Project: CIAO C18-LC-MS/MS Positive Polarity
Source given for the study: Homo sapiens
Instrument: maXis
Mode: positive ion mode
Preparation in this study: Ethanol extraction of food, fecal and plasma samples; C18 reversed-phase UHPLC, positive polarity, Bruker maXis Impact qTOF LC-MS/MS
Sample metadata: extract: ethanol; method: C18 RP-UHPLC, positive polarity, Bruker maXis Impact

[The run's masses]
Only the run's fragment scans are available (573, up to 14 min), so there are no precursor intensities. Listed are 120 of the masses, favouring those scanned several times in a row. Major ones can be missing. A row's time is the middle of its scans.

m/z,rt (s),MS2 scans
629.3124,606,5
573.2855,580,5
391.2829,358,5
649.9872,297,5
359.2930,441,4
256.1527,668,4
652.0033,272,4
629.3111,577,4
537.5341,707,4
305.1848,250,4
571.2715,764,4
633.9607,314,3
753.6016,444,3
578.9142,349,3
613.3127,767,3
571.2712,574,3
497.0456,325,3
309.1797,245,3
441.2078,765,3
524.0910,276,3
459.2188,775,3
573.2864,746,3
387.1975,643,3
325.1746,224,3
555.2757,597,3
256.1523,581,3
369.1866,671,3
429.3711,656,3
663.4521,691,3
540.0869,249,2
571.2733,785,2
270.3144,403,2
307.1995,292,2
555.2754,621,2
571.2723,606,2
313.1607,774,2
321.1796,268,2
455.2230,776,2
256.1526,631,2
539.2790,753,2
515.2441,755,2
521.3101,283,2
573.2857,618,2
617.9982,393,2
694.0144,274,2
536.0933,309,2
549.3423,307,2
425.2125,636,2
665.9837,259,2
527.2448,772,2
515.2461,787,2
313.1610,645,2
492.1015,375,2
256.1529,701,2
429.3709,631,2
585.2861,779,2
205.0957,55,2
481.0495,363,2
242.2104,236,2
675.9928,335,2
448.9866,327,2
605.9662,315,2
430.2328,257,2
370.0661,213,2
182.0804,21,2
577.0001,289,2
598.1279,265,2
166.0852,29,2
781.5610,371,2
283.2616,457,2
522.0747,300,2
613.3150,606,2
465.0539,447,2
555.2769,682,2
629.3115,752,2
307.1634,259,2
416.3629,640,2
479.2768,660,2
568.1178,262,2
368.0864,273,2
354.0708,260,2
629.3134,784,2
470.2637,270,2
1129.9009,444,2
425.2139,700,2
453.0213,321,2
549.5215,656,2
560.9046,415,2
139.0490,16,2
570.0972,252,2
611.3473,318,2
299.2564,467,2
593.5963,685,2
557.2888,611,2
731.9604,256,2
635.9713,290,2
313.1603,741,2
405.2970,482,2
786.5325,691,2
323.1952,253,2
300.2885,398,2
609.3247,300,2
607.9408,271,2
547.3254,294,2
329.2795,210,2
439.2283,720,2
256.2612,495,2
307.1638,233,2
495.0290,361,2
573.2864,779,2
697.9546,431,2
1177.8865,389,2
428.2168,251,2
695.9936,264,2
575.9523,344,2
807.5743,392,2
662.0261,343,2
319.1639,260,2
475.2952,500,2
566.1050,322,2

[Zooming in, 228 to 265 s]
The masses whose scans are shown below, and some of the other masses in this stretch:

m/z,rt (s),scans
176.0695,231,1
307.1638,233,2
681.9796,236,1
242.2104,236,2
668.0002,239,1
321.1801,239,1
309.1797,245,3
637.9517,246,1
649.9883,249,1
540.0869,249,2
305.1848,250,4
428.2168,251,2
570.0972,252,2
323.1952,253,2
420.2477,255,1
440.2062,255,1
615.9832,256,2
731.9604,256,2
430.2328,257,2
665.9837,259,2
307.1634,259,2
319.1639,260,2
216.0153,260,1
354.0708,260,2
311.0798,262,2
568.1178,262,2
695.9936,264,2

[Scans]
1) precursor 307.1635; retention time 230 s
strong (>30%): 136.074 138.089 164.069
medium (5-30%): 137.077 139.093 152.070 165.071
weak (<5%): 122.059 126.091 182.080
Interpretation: Ion formula C16H23N2O4+; adduct and structure open. This scan alone may not settle the call.
Assigned peaks:
- 182.080 = C9H12NO3+
- 164.069 = C9H10NO2+
- 152.070 = C8H10NO2+
- 138.089 = C8H12NO+
- 136.074 = C8H10NO+
- 122.059 = C7H8NO+

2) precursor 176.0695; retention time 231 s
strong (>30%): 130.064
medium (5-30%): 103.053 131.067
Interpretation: [M+H]+ of C10H9NO2, probably Indole-3-acetic acid, O=C(O)Cc1c[nH]c2ccccc12.
Assigned peaks:
- 130.064 = C9H8N+ indolylmethyl (quinolinium)
- 103.053 = C8H7+ (loss of C2H3NO2)
Structure candidates for C10H9NO2 [M+H]+, most likely first:
- Indole-3-acetic acid, O=C(O)Cc1c[nH]c2ccccc12, p=71%
- not listed, p=29%

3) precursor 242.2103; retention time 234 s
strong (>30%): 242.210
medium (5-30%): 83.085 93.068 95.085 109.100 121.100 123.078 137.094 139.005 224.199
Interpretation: Ion formula C14H28NO2+; adduct and structure open.
Assigned peaks:
- 242.210 = C14H28NO2+ precursor
- 224.199 = C14H26NO+ (loss of H2O)
- 121.100 = C9H13+
- 109.100 = C8H13+
- 95.085 = C7H11+
- 93.068 = C7H9+
- 83.085 = C6H11+

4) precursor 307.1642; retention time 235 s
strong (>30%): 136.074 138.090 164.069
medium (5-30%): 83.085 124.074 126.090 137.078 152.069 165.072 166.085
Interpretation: Ion formula C16H23N2O4+; adduct and structure open.
Assigned peaks:
- 166.085 = C9H12NO2+
- 164.069 = C9H10NO2+
- 152.069 = C8H10NO2+
- 138.090 = C8H12NO+
- 136.074 = C8H10NO+
- 126.090 = C7H12NO+
- 124.074 = C7H10NO+
- 83.085 = C6H11+

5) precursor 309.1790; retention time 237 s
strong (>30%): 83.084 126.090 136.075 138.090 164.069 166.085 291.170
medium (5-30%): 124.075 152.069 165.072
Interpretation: Formula only (level 4): C16H24N2O4, [M+H]+.
Assigned peaks:
- 291.170 = C16H23N2O3+ (loss of H2O)
- 166.085 = C9H12NO2+
- 164.069 = C9H10NO2+
- 152.069 = C8H10NO2+
- 138.090 = C8H12NO+
- 136.075 = C8H10NO+
- 126.090 = C7H12NO+
- 124.075 = C7H10NO+
- 83.084 = C6H11+

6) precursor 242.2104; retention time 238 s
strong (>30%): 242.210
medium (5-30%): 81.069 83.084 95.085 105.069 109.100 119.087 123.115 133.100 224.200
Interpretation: Ion formula C14H28NO2+; adduct and structure open.
Assigned peaks:
- 242.210 = C14H28NO2+ precursor
- 224.200 = C14H26NO+ (loss of H2O)
- 133.100 = C10H13+
- 123.115 = C9H15+
- 109.100 = C8H13+
- 105.069 = C8H9+
- 95.085 = C7H11+
- 83.084 = C6H11+
- 81.069 = C6H9+

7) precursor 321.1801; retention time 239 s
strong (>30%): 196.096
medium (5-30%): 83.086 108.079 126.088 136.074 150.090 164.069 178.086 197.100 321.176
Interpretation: Ion formula probably C17H25N2O4+. This scan alone may not settle the call.
Assigned peaks:
- 321.176 = C17H25N2O4+ precursor
- 196.096 = C10H14NO3+
- 164.069 = C9H10NO2+
- 150.090 = C9H12NO+
- 136.074 = C8H10NO+
- 108.079 = C7H10N+
- 83.086 = C6H11+

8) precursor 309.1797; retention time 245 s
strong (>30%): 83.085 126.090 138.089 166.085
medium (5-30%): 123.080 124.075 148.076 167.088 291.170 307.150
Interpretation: Level 4: C16H24N2O4 | [M+H]+.
Assigned peaks:
- 166.085 = C9H12NO2+
- 138.089 = C8H12NO+
- 126.090 = C7H12NO+
- 124.075 = C7H10NO+
- 83.085 = C6H11+

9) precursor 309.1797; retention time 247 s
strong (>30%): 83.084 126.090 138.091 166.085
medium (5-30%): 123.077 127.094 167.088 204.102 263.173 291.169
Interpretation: Ion C16H25N2O4+; neutral C16H24N2O4, RDBE 6; structure open.
Assigned peaks:
- 291.169 = C16H23N2O3+ (loss of H2O)
- 263.173 = C15H23N2O2+ (loss of CH2O2)
- 166.085 = C9H12NO2+
- 138.091 = C8H12NO+
- 126.090 = C7H12NO+
- 83.084 = C6H11+

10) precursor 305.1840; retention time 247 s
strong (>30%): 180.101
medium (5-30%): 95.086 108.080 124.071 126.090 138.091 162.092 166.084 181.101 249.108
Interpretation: Ion formula C17H25N2O3+; adduct and structure open.
Assigned peaks:
- 180.101 = C10H14NO2+
- 166.084 = C9H12NO2+
- 138.091 = C8H12NO+
- 126.090 = C7H12NO+
- 108.080 = C7H10N+

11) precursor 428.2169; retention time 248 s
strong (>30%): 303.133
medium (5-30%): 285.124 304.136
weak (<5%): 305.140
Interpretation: Ion formula probably C23H30N3O5+.
Assigned peaks:
- 285.124 = C21H17O+

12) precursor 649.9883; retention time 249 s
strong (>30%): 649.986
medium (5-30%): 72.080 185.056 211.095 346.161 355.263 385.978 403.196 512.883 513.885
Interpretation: Small ions: 72.080 C4H10N+. Formula: undetermined. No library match.

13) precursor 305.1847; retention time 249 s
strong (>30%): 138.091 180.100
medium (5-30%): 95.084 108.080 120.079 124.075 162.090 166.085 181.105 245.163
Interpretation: Ion formula C17H25N2O3+; adduct and structure open.
Assigned peaks:
- 245.163 = C15H21N2O+ (loss of C2H4O2)
- 180.100 = C10H14NO2+
- 166.085 = C9H12NO2+
- 162.090 = C10H12NO+
- 138.091 = C8H12NO+
- 124.075 = C7H10NO+
- 120.079 = C8H10N+
- 108.080 = C7H10N+
- 95.084 = C7H11+

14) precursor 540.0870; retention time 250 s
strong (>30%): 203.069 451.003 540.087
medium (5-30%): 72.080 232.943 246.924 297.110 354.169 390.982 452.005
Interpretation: Small ions: 72.080 C4H10N+. Formula: undetermined. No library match.

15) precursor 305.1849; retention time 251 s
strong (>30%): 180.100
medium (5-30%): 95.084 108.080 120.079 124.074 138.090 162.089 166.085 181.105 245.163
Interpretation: Ion formula C17H25N2O3+; adduct and structure open.
Assigned peaks:
- 245.163 = C15H21N2O+ (loss of C2H4O2)
- 180.100 = C10H14NO2+
- 166.085 = C9H12NO2+
- 162.089 = C10H12NO+
- 138.090 = C8H12NO+
- 124.074 = C7H10NO+
- 120.079 = C8H10N+
- 108.080 = C7H10N+
- 95.084 = C7H11+

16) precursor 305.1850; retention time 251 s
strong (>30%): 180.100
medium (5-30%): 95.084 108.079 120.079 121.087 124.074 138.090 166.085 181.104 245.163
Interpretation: Ion formula C17H25N2O3+; adduct and structure open.
Assigned peaks:
- 245.163 = C15H21N2O+ (loss of C2H4O2)
- 180.100 = C10H14NO2+
- 166.085 = C9H12NO2+
- 138.090 = C8H12NO+
- 124.074 = C7H10NO+
- 120.079 = C8H10N+
- 108.079 = C7H10N+
- 95.084 = C7H11+

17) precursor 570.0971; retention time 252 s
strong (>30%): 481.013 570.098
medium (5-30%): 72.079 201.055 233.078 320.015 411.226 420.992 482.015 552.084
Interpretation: Small ions: 72.079 C4H10N+. Formula: undetermined. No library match.

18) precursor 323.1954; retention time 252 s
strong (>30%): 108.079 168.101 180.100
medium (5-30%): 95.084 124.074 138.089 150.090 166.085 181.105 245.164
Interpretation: Ion formula probably C17H27N2O4+.
Assigned peaks:
- 245.164 = C15H21N2O+ (loss of C2H6O3)
- 180.100 = C10H14NO2+
- 168.101 = C9H14NO2+
- 166.085 = C9H12NO2+
- 150.090 = C9H12NO+
- 138.089 = C8H12NO+
- 124.074 = C7H10NO+
- 108.079 = C7H10N+
- 95.084 = C7H11+

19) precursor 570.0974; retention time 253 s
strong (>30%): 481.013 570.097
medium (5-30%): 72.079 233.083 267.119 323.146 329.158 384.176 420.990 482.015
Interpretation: Formula: undetermined. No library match.

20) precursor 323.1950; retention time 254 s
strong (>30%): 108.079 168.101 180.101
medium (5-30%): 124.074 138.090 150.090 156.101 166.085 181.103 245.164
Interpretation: Ion formula probably C17H27N2O4+.
Assigned peaks:
- 245.164 = C15H21N2O+ (loss of C2H6O3)
- 180.101 = C10H14NO2+
- 168.101 = C9H14NO2+
- 166.085 = C9H12NO2+
- 156.101 = C8H14NO2+
- 150.090 = C9H12NO+
- 138.090 = C8H12NO+
- 124.074 = C7H10NO+
- 108.079 = C7H10N+

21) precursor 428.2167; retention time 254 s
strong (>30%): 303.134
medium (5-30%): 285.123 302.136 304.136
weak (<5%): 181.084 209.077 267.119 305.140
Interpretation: Ion formula probably C23H30N3O5+.
Assigned peaks:
- 303.134 = C21H19O2+
- 302.136 = C17H20NO4+
- 285.123 = C21H17O+

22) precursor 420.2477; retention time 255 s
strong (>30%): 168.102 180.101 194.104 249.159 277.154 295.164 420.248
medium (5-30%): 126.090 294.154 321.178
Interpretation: Ion formula probably C22H34N3O5+.
Assigned peaks:
- 420.248 = C22H34N3O5+ precursor
- 321.178 = C17H25N2O4+ (loss of C5H9NO)
- 294.154 = C15H22N2O4+•
- 249.159 = C14H21N2O2+
- 194.104 = C10H14N2O2+•
- 180.101 = C10H14NO2+
- 126.090 = C7H12NO+

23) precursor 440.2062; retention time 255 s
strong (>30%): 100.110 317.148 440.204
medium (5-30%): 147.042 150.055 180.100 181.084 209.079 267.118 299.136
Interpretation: Small ions: 100.110 C6H14N+. Formula: undetermined. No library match.

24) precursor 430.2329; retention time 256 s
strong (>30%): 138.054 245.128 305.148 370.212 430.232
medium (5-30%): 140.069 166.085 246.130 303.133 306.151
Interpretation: Likely formula C23H31N3O5 ([M+H]+, ion C23H32N3O5+).
Assigned peaks:
- 430.232 = C23H32N3O5+ precursor
- 166.085 = C9H12NO2+
- 140.069 = C7H10NO2+
- 138.054 = C7H8NO2+

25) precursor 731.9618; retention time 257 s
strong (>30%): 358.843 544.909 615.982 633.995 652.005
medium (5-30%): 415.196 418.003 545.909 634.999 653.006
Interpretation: Losses from the precursor: SO3 to 652.005. Formula: undetermined. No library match.

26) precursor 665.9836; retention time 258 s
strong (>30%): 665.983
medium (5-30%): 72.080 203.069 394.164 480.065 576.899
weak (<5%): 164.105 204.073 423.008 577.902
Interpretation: Small ions: 72.080 C4H10N+. Formula: undetermined. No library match.

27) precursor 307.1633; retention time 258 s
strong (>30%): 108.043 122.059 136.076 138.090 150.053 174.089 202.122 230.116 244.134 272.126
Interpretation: Ion formula C16H23N2O4+; adduct and structure open.
Assigned peaks:
- 272.126 = C16H18NO3+ (loss of H2O + NH3)
- 230.116 = C14H16NO2+ (loss of C2H7NO2)
- 202.122 = C13H16NO+
- 174.089 = C11H12NO+
- 150.053 = C8H8NO2+
- 138.090 = C8H12NO+
- 122.059 = C7H8NO+
- 108.043 = C6H6NO+

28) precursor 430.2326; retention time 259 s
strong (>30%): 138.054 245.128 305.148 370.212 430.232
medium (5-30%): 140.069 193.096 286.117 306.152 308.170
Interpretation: Likely formula C23H31N3O5 ([M+H]+, ion C23H32N3O5+).
Assigned peaks:
- 430.232 = C23H32N3O5+ precursor
- 308.170 = C16H24N2O4+•
- 193.096 = C10H13N2O2+
- 140.069 = C7H10NO2+
- 138.054 = C7H8NO2+

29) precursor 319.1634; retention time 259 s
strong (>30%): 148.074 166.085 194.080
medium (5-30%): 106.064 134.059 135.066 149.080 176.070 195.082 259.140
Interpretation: Likely formula C17H22N2O4 ([M+H]+, ion C17H23N2O4+).
Assigned peaks:
- 259.140 = C15H19N2O2+ (loss of C2H4O2)
- 194.080 = C10H12NO3+
- 176.070 = C10H10NO2+
- 166.085 = C9H12NO2+
- 148.074 = C9H10NO+
- 135.066 = C8H9NO+•
- 134.059 = C8H8NO+
- 106.064 = C7H8N+

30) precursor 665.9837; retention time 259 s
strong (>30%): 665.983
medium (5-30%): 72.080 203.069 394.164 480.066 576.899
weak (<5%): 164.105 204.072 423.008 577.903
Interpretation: Small ions: 72.080 C4H10N+. Formula candidates: C18H19BrF2N3O17+ 0.18; C21H18BrFN3O16+ 0.15. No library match.

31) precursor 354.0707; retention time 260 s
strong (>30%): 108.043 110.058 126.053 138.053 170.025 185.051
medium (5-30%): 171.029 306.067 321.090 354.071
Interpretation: Neutral formula C15H13F2N3O3S ([M+H]+); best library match 4'-O-Demethyl pantoprazole sulfide, SMILES COc1c(CSc2nc3ccc(OC(F)F)cc3[nH]2)[nH]ccc1=O.
Assigned peaks:
- 354.071 = C15H14F2N3O3S+ precursor
- 321.090 = C15H13F2N3O3+•
- 185.051 = C8H7F2N2O+ (piece *c1nc2ccc(OC(F)F)cc2[nH]1)
- 138.053 = C7H8NO2+ (piece *Cc1[nH]ccc(=O)c1OC)
- 126.053 = C6H8NO2+ (piece *c1[nH]ccc(=O)c1OC)
- 110.058 = C6H8NO+
- 108.043 = C6H6NO+

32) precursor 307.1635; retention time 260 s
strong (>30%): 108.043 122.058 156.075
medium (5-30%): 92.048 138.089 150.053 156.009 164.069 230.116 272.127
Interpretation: Likely formula C16H22N2O4 ([M+H]+, ion C16H23N2O4+). This scan alone may not settle the call.
Assigned peaks:
- 272.127 = C16H18NO3+ (loss of H2O + NH3)
- 230.116 = C14H16NO2+ (loss of C2H7NO2)
- 164.069 = C9H10NO2+
- 150.053 = C8H8NO2+
- 138.089 = C8H12NO+
- 122.058 = C7H8NO+
- 108.043 = C6H6NO+
- 92.048 = C6H6N+

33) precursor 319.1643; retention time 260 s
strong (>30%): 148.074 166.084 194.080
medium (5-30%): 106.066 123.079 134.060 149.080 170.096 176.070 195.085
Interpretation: Likely formula C17H22N2O4 ([M+H]+, ion C17H23N2O4+).
Assigned peaks:
- 194.080 = C10H12NO3+
- 176.070 = C10H10NO2+
- 170.096 = C12H12N+
- 166.084 = C9H12NO2+
- 148.074 = C9H10NO+

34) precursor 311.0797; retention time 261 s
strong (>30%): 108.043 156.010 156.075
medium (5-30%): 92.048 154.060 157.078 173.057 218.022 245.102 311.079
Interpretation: [M+H]+ of C12H14N4O4S, probably Sulfadimethoxine, COc1cc(NS(=O)(=O)c2ccc(N)cc2)nc(OC)n1.
Assigned peaks:
- 311.079 = C12H15N4O4S+ precursor
- 245.102 = C12H13N4O2+ (loss of H2O2S)
- 218.022 = C6H8N3O4S+ (piece *S(=O)(=O)Nc1cc(OC)nc(OC)n1)
- 156.075 = C6H10N3O2+ (piece *Nc1cc(OC)nc(OC)n1)
- 156.010 = C6H6NO2S+ (piece *S(=O)(=O)c1ccc(N)cc1)
- 154.060 = C6H8N3O2+ (piece *Nc1cc(OC)nc(OC)n1)
- 108.043 = C6H6NO+
- 92.048 = C6H6N+ (piece *c1ccc(N)cc1)
Structure candidates for C12H14N4O4S [M+H]+, most likely first:
- Sulfadimethoxine, COc1cc(NS(=O)(=O)c2ccc(N)cc2)nc(OC)n1, p=79%
- sulphamoprine, COc1cc(OC)nc(NS(=O)(=O)c2ccc(N)cc2)n1, p=9%
- Sulfadoxine, COc1ncnc(NS(=O)(=O)c2ccc(N)cc2)c1OC, p=5%
- not listed, p=7%

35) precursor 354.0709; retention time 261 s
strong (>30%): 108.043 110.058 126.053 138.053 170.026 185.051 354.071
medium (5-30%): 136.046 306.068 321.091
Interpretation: Neutral formula C15H13F2N3O3S ([M+H]+); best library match 4'-O-Demethyl pantoprazole sulfide, SMILES COc1c(CSc2nc3ccc(OC(F)F)cc3[nH]2)[nH]ccc1=O.
Assigned peaks:
- 354.071 = C15H14F2N3O3S+ precursor
- 185.051 = C8H7F2N2O+ (piece *c1nc2ccc(OC(F)F)cc2[nH]1)
- 126.053 = C6H8NO2+ (piece *c1[nH]ccc(=O)c1OC)
- 110.058 = C6H8NO+
- 108.043 = C6H6NO+

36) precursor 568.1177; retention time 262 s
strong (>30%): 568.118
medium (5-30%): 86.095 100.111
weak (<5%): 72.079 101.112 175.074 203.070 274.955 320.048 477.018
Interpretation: Small ions: 100.111 C6H14N+, 86.095 C5H12N+, 72.079 C4H10N+. Possible markers: 86.095 (leucine or isoleucine immonium). Formula: undetermined. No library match.

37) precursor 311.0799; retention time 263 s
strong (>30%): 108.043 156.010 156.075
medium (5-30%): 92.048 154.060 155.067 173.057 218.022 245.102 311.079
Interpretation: Neutral formula C12H14N4O4S ([M+H]+); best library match Sulfadimethoxine, SMILES COc1cc(NS(=O)(=O)c2ccc(N)cc2)nc(OC)n1. Could also be Sulfadoxine (COc1ncnc(NS(=O)(=O)c2ccc(N)cc2)c1OC).
Assigned peaks:
- 311.079 = C12H15N4O4S+ precursor
- 245.102 = C12H13N4O2+ (loss of H2O2S)
- 218.022 = C6H8N3O4S+ (loss of C6H7N)
- 156.075 = C6H10N3O2+
- 156.010 = C6H6NO2S+
- 154.060 = C6H8N3O2+
- 108.043 = C6H6NO+
- 92.048 = C6H6N+

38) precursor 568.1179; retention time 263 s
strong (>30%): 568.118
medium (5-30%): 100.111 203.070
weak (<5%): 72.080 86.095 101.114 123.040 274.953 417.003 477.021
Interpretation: Small ions: 100.111 C6H14N+, 86.095 C5H12N+, 72.080 C4H10N+. Possible markers: 86.095 (leucine or isoleucine immonium). Formula: undetermined. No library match.

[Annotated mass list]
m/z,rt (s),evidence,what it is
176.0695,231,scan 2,"likely Indole-3-acetic acid, C10H9NO2 [M+H]+"
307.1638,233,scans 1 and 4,probably C16H23N2O4+
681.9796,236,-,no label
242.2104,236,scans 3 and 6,C14H28NO2+
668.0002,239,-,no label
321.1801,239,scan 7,tentatively C17H25N2O4+
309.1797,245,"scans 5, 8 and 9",probably C16H24N2O4 [M+H]+
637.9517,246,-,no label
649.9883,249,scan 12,no label
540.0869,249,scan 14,no label
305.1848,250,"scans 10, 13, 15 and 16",C17H25N2O3+
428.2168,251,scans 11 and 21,tentatively C23H30N3O5+
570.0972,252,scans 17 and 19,no label
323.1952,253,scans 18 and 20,tentatively C17H27N2O4+
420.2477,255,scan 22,tentatively C22H34N3O5+
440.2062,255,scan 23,no label
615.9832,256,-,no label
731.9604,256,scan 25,no label
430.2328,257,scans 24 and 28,probably C23H31N3O5 [M+H]+
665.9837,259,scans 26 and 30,no label
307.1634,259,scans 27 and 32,probably C16H22N2O4 [M+H]+
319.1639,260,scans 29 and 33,probably C17H22N2O4 [M+H]+
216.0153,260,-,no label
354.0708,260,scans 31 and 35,"putatively 4'-O-Demethyl pantoprazole sulfide, C15H13F2N3O3S [M+H]+"
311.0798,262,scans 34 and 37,"likely Sulfadimethoxine, C12H14N4O4S [M+H]+, often an added standard"
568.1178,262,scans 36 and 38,no label
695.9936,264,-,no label